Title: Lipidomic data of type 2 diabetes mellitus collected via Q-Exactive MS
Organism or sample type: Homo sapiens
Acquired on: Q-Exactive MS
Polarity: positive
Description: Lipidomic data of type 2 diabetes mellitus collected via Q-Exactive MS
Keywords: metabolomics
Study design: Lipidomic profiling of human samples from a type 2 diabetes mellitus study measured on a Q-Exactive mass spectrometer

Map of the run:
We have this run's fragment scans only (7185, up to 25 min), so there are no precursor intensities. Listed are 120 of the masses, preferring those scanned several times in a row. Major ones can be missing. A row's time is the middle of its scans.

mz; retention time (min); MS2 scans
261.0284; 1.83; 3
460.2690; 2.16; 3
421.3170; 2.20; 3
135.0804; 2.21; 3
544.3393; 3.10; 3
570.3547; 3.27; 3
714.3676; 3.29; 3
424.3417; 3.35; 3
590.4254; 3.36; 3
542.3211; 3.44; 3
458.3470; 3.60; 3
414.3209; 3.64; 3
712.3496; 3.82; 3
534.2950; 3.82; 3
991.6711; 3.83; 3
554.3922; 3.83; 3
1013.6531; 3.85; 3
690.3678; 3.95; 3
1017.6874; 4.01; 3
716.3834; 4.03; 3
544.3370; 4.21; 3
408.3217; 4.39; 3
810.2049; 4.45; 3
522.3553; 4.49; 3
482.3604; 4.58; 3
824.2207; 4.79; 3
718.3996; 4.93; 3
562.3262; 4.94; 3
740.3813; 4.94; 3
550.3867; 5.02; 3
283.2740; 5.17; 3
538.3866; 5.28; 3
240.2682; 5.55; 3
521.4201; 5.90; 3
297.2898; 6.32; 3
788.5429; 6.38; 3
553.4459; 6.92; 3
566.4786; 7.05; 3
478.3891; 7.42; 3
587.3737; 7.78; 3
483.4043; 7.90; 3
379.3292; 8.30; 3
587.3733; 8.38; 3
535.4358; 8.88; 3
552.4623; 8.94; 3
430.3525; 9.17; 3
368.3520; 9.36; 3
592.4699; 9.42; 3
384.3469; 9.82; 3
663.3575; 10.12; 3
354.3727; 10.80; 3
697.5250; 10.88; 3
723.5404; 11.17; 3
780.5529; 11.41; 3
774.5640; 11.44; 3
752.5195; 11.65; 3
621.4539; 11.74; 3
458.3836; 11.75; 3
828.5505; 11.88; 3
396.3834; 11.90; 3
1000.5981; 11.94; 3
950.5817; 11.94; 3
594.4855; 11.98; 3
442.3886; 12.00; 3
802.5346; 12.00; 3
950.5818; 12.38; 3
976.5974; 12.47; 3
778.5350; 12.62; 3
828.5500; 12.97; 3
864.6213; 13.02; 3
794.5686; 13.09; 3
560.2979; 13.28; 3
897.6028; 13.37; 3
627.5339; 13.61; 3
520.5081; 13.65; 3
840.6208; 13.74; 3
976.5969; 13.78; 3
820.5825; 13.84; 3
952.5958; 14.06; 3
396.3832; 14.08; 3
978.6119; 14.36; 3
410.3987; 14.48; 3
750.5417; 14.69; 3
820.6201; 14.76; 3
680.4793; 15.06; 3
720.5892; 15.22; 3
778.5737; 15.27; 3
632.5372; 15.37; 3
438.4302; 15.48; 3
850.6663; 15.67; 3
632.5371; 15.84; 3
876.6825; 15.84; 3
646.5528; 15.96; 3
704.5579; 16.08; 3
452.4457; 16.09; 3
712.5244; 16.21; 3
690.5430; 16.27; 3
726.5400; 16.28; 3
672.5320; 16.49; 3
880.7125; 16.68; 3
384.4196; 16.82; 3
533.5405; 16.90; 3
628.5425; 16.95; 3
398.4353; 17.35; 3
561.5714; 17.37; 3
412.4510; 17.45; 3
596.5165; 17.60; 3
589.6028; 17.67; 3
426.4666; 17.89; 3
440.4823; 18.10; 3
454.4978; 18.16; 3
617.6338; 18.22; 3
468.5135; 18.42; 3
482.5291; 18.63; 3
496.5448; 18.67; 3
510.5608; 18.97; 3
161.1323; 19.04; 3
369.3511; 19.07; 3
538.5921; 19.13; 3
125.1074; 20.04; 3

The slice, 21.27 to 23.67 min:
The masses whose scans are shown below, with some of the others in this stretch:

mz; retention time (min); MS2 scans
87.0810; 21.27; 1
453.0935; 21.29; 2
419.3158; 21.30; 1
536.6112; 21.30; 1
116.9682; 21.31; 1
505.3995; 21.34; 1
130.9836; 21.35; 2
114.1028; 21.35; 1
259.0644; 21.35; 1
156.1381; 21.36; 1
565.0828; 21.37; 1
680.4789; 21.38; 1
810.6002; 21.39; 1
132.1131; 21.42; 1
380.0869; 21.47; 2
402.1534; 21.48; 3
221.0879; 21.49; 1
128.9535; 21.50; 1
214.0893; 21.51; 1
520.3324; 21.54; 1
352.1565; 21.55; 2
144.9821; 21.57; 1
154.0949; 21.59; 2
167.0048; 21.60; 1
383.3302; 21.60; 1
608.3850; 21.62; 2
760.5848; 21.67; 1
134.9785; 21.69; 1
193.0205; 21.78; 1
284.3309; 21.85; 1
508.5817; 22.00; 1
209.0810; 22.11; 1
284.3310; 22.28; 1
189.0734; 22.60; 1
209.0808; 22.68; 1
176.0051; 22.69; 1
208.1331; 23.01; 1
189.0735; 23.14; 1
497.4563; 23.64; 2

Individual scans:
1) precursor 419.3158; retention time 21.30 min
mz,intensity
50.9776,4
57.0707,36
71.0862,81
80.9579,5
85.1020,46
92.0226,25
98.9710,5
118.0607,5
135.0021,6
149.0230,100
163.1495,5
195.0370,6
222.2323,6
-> Ion C26H43O4+, likely [M+H]+ of C26H42O4; structure open. Likely class: Benzene and substituted derivatives.
Annotated peaks:
57.0707: C4H9+
71.0862: C5H11+
85.1020: C6H13+
149.0230: C8H5O3+
163.1495: C12H19+

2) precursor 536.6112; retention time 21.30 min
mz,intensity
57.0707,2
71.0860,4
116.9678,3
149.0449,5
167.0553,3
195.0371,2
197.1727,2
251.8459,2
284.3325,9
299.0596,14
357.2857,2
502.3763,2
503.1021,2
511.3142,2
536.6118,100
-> Tentative composition C37H78N+.

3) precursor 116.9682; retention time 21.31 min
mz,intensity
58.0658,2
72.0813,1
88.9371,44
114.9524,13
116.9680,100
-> Reads as inorganic or metal-containing ion.

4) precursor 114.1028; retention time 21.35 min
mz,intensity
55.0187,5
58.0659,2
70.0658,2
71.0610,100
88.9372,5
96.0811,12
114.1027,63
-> Ion C5H12N3+, likely [M+H]+ of C5H11N3; structure open.
Annotated peaks:
71.0610: C3H7N2+ loss of C2H5N
114.1027: C5H12N3+ precursor

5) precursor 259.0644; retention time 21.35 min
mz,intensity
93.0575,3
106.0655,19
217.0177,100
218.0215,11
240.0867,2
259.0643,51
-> Mass differences fit C3H6 to 217.0177. Tentative formulas, best first: C12H11N4OS+, score 0.74. If right, neutral C12H10N4OS, [M+H]+. Assuming C12H11N4OS+: fragments: 217.0177 C9H5N4OS+, 106.0655 C7H8N+.

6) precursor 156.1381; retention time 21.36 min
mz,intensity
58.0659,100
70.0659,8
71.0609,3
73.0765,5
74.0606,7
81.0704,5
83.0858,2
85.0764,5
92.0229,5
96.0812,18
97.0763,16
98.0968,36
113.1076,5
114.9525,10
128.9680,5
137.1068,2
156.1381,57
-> Tentatively Triacetonamine, CC1(C)CC(=O)CC(C)(C)N1 (C9H17NO, [M+H]+).
Annotated peaks:
58.0659: C3H8N+ loss of C6H10O
70.0659: C4H8N+ loss of C5H10O
74.0606: C3H8NO+ loss of C6H10
81.0704: C6H9+ loss of C3H9NO
96.0812: C6H10N+ loss of C3H8O
98.0968: C6H12N+ loss of C3H6O
156.1381: C9H18NO+ precursor
Possible structures for C9H17NO [M+H]+ (probability):
Triacetonamine, CC1(C)CC(=O)CC(C)(C)N1, p=0.64
none of these, p=0.36

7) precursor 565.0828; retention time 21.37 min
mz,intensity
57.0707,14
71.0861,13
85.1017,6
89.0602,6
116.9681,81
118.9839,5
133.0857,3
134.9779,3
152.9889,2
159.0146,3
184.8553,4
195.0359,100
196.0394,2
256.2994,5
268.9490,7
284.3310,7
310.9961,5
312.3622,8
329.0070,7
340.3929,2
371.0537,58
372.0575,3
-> Low-mass fragments fit 89.0602 C4H9O2+, 85.1017 C6H13+, 71.0861 C5H11+.

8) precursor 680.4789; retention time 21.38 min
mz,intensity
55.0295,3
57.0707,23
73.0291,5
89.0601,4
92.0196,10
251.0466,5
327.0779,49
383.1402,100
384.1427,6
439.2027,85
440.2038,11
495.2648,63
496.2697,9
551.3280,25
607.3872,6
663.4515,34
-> Tentative composition C42H67NO4P+.

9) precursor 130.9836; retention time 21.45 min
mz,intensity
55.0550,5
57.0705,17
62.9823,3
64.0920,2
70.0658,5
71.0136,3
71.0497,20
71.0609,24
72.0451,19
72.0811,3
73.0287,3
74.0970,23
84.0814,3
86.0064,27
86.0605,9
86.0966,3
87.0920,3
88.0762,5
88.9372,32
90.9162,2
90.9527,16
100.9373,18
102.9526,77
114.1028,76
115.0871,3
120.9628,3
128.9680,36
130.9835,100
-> Mass differences fit C2H4 to 102.9526, C3H6 to 88.9372.

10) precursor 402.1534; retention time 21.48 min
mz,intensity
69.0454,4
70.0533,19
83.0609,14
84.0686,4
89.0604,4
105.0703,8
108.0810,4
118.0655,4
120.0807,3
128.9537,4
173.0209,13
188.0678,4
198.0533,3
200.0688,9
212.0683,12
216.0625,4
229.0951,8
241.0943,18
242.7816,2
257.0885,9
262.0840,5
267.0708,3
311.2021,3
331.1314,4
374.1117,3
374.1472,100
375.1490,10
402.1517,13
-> Low-mass fragments fit 105.0703 C8H9+, 83.0609 C4H7N2+.

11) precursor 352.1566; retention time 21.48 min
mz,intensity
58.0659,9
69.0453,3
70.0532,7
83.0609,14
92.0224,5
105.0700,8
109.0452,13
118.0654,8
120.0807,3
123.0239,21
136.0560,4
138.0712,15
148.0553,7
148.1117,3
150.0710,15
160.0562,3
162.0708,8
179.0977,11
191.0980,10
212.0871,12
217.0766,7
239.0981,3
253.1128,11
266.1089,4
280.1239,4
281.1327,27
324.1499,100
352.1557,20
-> Low-mass fragments fit 118.0654 C8H8N+, 105.0700 C8H9+, 83.0609 C4H7N2+.

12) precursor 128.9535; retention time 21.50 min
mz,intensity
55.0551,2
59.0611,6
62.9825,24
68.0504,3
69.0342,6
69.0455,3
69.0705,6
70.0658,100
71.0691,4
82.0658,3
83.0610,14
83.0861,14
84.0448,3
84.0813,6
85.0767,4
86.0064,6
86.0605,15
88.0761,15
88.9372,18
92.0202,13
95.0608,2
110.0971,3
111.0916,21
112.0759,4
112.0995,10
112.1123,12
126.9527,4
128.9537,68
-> No confident match or formula.

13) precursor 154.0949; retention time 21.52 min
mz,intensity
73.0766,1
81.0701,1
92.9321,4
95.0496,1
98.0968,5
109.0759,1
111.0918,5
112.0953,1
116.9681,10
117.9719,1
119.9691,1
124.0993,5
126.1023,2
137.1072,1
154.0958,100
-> The ion is C5H13N3NaO+. This ion alone may not settle the call.

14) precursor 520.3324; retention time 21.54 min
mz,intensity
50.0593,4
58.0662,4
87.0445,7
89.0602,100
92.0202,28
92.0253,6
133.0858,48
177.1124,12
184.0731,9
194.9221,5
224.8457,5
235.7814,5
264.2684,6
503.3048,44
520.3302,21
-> Tentatively undecaethylene glycol, OCCOCCOCCOCCOCCOCCOCCOCCOCCOCCOCCO (C22H46O12, [M+NH4]+). Likely class: Organooxygen compounds.
Annotated peaks:
87.0445: C4H7O2+
89.0602: C4H9O2+
133.0858: C6H13O3+
177.1124: C8H17O4+
264.2684: C18H34N+
520.3302: C22H50NO12+ precursor
Possible structures for C22H46O12 [M+NH4]+ (probability):
undecaethylene glycol, OCCOCCOCCOCCOCCOCCOCCOCCOCCOCCOCCO, p=0.60
none of these, p=0.40

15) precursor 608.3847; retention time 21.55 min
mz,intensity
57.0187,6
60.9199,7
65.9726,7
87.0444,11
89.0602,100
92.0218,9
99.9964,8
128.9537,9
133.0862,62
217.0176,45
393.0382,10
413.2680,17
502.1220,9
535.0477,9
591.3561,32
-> [M+NH4]+ of C26H54O14; probably HO-PEG13-OH, OCCOCCOCCOCCOCCOCCOCCOCCOCCOCCOCCOCCOCCO or a near isomer. Likely class: Organooxygen compounds.
Annotated peaks:
87.0444: C4H7O2+
89.0602: C4H9O2+
133.0862: C6H13O3+
Possible structures for C26H54O14 [M+NH4]+ (probability):
HO-PEG13-OH, OCCOCCOCCOCCOCCOCCOCCOCCOCCOCCOCCOCCOCCO, p=0.35
none of these, p=0.65

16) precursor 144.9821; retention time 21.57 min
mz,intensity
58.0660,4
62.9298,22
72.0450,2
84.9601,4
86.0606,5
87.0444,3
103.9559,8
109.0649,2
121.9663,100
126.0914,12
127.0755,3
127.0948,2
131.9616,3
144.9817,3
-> Reads as inorganic or metal-containing ion. A better scan would help confirm this.

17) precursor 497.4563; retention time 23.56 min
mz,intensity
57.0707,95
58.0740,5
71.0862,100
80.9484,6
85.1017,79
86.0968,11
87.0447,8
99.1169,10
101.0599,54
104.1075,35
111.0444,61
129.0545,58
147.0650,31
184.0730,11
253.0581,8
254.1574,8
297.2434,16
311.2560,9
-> Low-mass fragments fit 129.0545 C6H9O3+, 111.0444 C6H7O2+, 104.1075 C5H14NO+, 101.0599 C5H9O2+, 99.1169 C7H15+, 87.0447 C4H7O2+, 86.0968 C5H12N+, 85.1017 C6H13+, 71.0862 C5H11+. Commonly read as 104.1075 (choline), though other structures fit.

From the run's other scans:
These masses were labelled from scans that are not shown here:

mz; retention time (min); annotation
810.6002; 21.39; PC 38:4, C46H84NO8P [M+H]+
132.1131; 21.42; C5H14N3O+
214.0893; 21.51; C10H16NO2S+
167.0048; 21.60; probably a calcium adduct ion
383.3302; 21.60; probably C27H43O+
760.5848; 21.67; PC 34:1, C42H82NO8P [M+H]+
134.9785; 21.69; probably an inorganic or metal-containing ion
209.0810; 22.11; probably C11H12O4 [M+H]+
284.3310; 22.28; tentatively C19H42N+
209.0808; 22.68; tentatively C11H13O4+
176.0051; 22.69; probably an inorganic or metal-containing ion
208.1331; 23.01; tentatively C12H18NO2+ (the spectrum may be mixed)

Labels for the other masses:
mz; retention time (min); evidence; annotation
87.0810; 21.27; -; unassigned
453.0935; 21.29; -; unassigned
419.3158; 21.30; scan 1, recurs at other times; probably C26H42O4 [M+H]+ (perhaps background, or a peak's tail)
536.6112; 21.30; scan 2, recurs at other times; tentatively C37H78N+ (perhaps background, or a peak's tail)
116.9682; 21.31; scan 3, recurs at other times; probably an inorganic or metal-containing ion (perhaps background, or a peak's tail)
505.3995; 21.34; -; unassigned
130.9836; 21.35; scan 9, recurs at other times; unassigned (perhaps background, or a peak's tail)
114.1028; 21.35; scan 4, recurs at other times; probably C5H11N3 [M+H]+ (perhaps background, or a peak's tail)
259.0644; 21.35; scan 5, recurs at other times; unassigned (perhaps background, or a peak's tail)
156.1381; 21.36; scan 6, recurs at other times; tentatively Triacetonamine, C9H17NO [M+H]+, usually a lab contaminant (perhaps background, or a peak's tail)
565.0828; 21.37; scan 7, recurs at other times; unassigned (perhaps background, or a peak's tail)
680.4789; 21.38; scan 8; tentatively C42H67NO4P+
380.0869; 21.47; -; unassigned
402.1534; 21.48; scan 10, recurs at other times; unassigned (perhaps background, or a peak's tail)
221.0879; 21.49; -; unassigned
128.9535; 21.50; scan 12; unassigned
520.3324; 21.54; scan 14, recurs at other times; tentatively undecaethylene glycol, C22H46O12 [M+NH4]+, usually a lab contaminant (perhaps background, or a peak's tail)
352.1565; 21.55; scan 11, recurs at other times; unassigned (perhaps background, or a peak's tail)
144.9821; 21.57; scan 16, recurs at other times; probably an inorganic or metal-containing ion (perhaps background, or a peak's tail)
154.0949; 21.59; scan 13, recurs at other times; probably C5H13N3NaO+ (perhaps background, or a peak's tail)
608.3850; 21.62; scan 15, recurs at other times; likely HO-PEG13-OH or an isomer, C26H54O14 [M+NH4]+, usually a lab contaminant (perhaps background, or a peak's tail)
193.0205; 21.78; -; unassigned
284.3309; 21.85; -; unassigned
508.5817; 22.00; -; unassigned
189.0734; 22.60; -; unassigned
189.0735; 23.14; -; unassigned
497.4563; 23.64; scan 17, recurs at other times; unassigned (perhaps background, or a peak's tail)